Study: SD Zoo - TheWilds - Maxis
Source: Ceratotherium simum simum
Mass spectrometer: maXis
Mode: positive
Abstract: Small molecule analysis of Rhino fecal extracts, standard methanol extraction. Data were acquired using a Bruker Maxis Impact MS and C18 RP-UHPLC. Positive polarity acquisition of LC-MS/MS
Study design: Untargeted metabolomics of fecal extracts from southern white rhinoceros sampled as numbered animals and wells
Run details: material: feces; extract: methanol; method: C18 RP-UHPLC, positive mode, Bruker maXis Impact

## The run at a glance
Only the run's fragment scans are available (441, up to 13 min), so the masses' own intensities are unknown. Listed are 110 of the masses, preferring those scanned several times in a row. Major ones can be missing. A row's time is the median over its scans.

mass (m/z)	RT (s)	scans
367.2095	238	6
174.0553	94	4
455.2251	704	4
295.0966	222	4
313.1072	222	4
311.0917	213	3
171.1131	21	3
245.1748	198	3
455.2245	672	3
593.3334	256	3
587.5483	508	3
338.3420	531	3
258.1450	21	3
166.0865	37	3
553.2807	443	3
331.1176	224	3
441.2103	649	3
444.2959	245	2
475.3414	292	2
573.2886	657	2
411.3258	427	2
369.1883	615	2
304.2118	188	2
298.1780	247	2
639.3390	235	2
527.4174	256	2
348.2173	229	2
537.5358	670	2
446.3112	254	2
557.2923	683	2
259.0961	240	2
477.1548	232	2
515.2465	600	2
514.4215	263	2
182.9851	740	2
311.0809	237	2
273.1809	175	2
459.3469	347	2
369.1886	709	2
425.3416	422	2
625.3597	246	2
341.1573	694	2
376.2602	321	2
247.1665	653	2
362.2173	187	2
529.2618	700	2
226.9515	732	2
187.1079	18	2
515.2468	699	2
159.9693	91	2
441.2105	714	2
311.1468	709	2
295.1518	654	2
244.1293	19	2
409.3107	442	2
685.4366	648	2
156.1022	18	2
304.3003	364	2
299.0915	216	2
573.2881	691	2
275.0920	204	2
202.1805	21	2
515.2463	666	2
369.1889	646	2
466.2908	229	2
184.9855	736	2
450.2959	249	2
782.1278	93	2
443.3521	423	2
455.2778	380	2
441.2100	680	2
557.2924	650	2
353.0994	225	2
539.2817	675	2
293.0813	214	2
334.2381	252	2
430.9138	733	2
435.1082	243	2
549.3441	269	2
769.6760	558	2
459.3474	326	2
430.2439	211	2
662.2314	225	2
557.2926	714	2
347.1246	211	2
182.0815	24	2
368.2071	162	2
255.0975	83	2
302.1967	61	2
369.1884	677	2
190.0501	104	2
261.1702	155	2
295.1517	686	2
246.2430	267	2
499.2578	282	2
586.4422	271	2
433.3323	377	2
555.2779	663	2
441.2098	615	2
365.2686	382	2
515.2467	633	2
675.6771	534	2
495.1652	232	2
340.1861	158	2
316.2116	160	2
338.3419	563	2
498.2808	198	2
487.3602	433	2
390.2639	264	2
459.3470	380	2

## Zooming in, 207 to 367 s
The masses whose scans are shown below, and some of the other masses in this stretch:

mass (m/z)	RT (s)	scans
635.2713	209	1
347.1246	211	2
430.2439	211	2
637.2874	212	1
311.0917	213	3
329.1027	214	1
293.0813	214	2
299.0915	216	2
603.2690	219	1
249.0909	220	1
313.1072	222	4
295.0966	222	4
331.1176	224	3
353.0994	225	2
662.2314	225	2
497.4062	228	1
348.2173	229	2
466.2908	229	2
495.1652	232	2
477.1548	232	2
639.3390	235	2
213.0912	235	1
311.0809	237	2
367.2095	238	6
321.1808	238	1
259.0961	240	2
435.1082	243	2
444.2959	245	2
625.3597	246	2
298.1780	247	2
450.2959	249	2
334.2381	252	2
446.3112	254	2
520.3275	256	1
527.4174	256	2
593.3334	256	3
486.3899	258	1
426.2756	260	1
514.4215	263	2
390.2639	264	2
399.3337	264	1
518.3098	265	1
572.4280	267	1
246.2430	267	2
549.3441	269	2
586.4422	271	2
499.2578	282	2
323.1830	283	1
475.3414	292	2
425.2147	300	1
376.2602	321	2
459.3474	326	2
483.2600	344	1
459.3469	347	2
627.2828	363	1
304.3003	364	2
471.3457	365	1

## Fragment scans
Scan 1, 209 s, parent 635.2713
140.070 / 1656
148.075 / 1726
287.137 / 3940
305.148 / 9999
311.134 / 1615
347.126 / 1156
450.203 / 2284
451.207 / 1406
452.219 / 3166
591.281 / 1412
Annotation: Assigned ions: 452.219 C25H30N3O5+, 450.203 C25H28N3O5+. Likely formula C33H38N4O9 ([M+H]+, ion C33H39N4O9+).

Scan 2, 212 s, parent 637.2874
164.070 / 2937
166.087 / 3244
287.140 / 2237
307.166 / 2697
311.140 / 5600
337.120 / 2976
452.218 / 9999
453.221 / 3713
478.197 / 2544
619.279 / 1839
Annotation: Peaks explained: 452.218 C25H30N3O5+, 337.120 C19H17N2O4+, 311.140 C18H19N2O3+, 307.166 C16H23N2O4+, 166.087 C9H12NO2+, 164.070 C9H10NO2+. Likely formula C33H40N4O9 ([M+H]+, ion C33H41N4O9+).
Possible structures for C33H40N4O9 [M+H]+ (probability): CC1=C(CCC(=O)O)C(=Cc2[nH]c(CC3NC(=O)C(C(O)CO)=C3C)c(C)c2CCC(=O)O)N=C1C=C1NC(=O)C(C)=C1CCO (in silico), p=0.06 | Cc1c(C=O)[nH]c(Cc2[nH]c3c(c2C)C(=O)C(C(=O)O)C3c2[nH]c(CC3NC(=O)C(CO)C3C)c(C)c2CCC(=O)O)c1CCO (in silico), p=0.04 | other, p=0.90

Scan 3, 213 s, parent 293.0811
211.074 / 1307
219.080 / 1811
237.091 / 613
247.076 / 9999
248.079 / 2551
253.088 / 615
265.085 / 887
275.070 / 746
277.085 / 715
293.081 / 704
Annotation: Peaks explained: 275.070 C18H11O3+, 265.085 C17H13O3+, 247.076 C17H11O2+, 237.091 C16H13O2+. The ion is C18H13O4+.
Possible structures for C18H12O4 [M+H]+ (probability): 2,3-bis(4-hydroxyphenyl)cyclohexa-2,5-diene-1,4-dione, O=C1C=CC(=O)C(c2ccc(O)cc2)=C1c1ccc(O)cc1, p=0.06 | 4,5,9-trihydroxy-2-methylbenzo[b]fluoren-10-one, Cc1cc(O)c2c(c1)C=C1C(=O)c3c(O)cccc3C(O)=C12, p=0.04 | other, p=0.90

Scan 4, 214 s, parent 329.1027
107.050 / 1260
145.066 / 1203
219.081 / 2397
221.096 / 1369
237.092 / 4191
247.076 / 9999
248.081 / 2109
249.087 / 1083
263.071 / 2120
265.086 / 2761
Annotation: Assigned product ions: 265.086 C17H13O3+, 247.076 C17H11O2+, 237.092 C16H13O2+, 219.081 C16H11O+. Likely formula C18H16O6 ([M+H]+, ion C18H17O6+).

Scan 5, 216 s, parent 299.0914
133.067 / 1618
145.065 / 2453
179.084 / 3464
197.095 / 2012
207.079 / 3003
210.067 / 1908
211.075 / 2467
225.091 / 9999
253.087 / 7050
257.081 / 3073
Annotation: Assigned product ions: 253.087 C16H13O3+, 225.091 C15H13O2+. The ion is C17H15O5+.

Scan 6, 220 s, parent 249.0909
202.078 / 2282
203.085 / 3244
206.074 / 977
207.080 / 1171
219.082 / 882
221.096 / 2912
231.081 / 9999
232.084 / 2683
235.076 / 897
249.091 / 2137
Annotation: Assigned ions: 235.076 C16H11O2+, 231.081 C17H11O+, 221.096 C16H13O+, 207.080 C15H11O+, 203.085 C16H11+. The ion is C17H13O2+.

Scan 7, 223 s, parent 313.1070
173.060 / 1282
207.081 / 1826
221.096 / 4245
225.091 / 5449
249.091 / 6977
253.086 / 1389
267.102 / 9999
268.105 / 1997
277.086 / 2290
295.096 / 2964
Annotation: Assigned product ions: 267.102 C17H15O3+, 249.091 C17H13O2+. The ion is C18H17O5+.

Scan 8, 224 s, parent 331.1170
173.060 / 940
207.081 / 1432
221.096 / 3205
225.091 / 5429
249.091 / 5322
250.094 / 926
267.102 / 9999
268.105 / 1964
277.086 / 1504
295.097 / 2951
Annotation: Assigned product ions: 267.102 C17H15O3+, 249.091 C17H13O2+, 225.091 C15H13O2+, 221.096 C16H13O+. Likely formula C18H18O6 ([M+H]+, ion C18H19O6+).

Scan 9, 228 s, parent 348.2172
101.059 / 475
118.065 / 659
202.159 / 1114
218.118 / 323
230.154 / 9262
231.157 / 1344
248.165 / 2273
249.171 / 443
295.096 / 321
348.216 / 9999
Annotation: Fragments: 248.165 C15H22NO2+, 230.154 C15H20NO+, 202.159 C14H20N+, 118.065 C8H8N+. The ion is C20H30NO4+.

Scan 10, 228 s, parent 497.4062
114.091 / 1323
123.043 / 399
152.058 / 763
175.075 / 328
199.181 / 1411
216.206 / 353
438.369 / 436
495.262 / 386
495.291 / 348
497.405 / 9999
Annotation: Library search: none. Formula: undetermined.

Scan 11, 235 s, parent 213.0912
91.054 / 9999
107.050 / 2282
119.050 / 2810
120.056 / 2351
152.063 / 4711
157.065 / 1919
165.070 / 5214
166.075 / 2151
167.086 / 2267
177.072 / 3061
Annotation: Fragments: 165.070 C13H9+, 91.054 C7H7+. Likely formula C14H12O2 ([M+H]+, ion C14H13O2+).
Possible structures for C14H12O2 [M+H]+ (probability): 3-[(E)-2-(4-hydroxyphenyl)ethenyl]phenol, Oc1ccc(C=Cc2cccc(O)c2)cc1, p=0.08 | stilbene-4,4'-diol, Oc1ccc(C=Cc2ccc(O)cc2)cc1, p=0.07 | other, p=0.85

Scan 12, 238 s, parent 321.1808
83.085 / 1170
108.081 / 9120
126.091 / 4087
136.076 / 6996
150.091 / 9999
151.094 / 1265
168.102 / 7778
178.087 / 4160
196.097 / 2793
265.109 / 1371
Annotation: Assigned ions: 168.102 C9H14NO2+, 150.091 C9H12NO+, 108.081 C7H10N+. Likely formula C17H24N2O4 ([M+H]+, ion C17H25N2O4+).

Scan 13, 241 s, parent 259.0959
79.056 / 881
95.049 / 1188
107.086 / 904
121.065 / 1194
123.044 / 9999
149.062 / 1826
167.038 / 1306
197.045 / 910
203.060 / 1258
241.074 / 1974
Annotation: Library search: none. Formula candidates: C15H15O4+ 0.17. Small ions: 121.065 C8H9O+, 107.086 C8H11+, 95.049 C6H7O+.

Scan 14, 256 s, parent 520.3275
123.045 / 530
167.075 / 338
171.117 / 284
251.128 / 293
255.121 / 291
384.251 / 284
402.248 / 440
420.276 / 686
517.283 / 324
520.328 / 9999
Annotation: Fragments: 420.276 C24H38NO5+, 402.248 C20H36NO7+, 251.128 C14H19O4+. Best ion formula, uncertain: C29H46NO7+.

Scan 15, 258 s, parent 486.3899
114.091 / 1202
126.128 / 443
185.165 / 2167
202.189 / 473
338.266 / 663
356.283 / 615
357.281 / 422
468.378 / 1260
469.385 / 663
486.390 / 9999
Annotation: Fragment formulas: 338.266 C15H36N3O5+, 185.165 C10H21N2O+, 126.128 C8H16N+, 114.091 C6H12NO+. Likely formula C26H51N3O5 ([M+H]+, ion C26H52N3O5+).

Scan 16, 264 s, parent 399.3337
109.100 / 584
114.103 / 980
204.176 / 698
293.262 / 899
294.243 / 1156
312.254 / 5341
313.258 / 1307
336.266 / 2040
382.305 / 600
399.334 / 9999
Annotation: Fragment formulas: 336.266 C19H34N3O2+, 312.254 C18H34NO3+, 294.243 C18H32NO2+. Likely formula C21H42N4O3 ([M+H]+, ion C21H43N4O3+).

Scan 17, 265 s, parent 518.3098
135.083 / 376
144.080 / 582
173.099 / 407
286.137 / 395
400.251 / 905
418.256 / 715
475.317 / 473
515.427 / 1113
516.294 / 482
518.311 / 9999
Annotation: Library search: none. Formula: undetermined.

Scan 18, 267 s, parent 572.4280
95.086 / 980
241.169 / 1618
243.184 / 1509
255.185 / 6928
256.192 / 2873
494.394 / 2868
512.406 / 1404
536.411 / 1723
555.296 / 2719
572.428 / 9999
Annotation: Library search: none. Formula: undetermined. Neutral losses: C2H4O2 to 512.406. Small ions: 95.086 C7H11+.

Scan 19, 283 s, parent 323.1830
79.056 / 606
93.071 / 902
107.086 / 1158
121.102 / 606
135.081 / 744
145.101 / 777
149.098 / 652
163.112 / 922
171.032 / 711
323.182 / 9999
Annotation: Best ion formula, uncertain: C16H28NaO5+. This ion alone may not settle the call.

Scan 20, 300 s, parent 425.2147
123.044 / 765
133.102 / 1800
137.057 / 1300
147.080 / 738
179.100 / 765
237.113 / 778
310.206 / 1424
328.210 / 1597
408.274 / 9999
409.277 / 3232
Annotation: Best ion formula, uncertain: C20H34NaO8+. This spectrum alone may not be enough to confirm it. Much of the strong signal is not assigned to this ion.

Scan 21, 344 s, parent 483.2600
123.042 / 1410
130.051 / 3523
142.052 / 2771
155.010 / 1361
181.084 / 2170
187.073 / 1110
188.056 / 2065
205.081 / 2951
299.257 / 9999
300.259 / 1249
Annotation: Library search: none. Formula: undetermined. Small ions: 130.051 C5H8NO3+.

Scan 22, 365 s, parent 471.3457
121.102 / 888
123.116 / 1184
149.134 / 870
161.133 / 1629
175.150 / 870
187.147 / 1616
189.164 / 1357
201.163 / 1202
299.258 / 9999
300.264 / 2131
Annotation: Fragment formulas: 299.258 C18H35O3+, 201.163 C15H21+, 189.164 C14H21+, 161.133 C12H17+, 123.116 C9H15+, 121.102 C9H13+. Best ion formula, uncertain: C30H47O4+.

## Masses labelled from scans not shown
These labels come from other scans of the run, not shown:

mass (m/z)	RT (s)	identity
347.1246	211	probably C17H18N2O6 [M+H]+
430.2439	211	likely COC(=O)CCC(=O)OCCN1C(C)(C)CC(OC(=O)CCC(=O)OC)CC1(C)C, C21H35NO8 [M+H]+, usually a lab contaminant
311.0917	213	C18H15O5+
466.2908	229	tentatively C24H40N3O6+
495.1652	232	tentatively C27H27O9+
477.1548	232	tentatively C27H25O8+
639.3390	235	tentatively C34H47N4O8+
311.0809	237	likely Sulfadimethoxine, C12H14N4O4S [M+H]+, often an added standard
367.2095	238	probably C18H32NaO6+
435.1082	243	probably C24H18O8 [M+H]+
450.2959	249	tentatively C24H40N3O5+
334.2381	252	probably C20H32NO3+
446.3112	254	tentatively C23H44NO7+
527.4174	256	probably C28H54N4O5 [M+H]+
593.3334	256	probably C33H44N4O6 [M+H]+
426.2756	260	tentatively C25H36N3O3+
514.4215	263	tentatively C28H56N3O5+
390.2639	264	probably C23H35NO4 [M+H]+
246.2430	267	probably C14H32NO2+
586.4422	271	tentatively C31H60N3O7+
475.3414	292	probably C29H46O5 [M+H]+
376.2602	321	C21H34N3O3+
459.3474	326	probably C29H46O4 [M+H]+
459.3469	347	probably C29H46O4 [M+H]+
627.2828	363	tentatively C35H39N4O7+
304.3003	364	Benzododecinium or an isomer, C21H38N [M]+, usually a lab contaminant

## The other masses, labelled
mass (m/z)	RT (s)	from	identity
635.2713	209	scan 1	probably C33H38N4O9 [M+H]+
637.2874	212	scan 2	probably C33H40N4O9 [M+H]+
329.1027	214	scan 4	probably C18H16O6 [M+H]+
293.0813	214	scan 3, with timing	probably [M+H-2H2O]+ of the molecule that gives 329.1027 (C18H16O6)
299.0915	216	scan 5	C17H15O5+
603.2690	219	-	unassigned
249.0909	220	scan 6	C17H13O2+
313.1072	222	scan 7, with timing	probably [M+H-H2O]+ of the molecule that gives 331.1176 (C18H18O6)
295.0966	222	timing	probably [M+H-2H2O]+ of the molecule that gives 331.1176 (C18H18O6)
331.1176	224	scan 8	probably C18H18O6 [M+H]+
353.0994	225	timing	probably [M+Na]+ of the molecule that gives 331.1176 (C18H18O6)
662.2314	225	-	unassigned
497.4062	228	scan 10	unassigned
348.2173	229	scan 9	C20H30NO4+
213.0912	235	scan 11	probably C14H12O2 [M+H]+
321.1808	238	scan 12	probably C17H24N2O4 [M+H]+
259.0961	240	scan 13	unassigned
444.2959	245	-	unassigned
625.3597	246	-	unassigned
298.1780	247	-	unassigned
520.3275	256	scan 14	tentatively C29H46NO7+
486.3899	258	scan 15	probably C26H51N3O5 [M+H]+
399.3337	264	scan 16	probably C21H42N4O3 [M+H]+
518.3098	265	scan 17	unassigned
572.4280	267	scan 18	unassigned
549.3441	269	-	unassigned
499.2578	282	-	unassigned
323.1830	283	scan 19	tentatively C16H28NaO5+
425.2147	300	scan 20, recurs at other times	tentatively C20H34NaO8+ (the spectrum may be mixed) (perhaps background, or a peak's tail)
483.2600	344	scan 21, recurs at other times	unassigned (perhaps background, or a peak's tail)
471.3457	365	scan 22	tentatively C30H47O4+

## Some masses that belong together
- At 214 s, 2 masses probably come from one molecule, C18H16O6: 329.1027 [M+H]+ and 293.0813 [M+H-2H2O]+.
- At 224 s, 4 masses probably come from one molecule, C18H18O6: 331.1176 [M+H]+, 353.0994 [M+Na]+, 313.1072 [M+H-H2O]+ and 295.0966 [M+H-2H2O]+.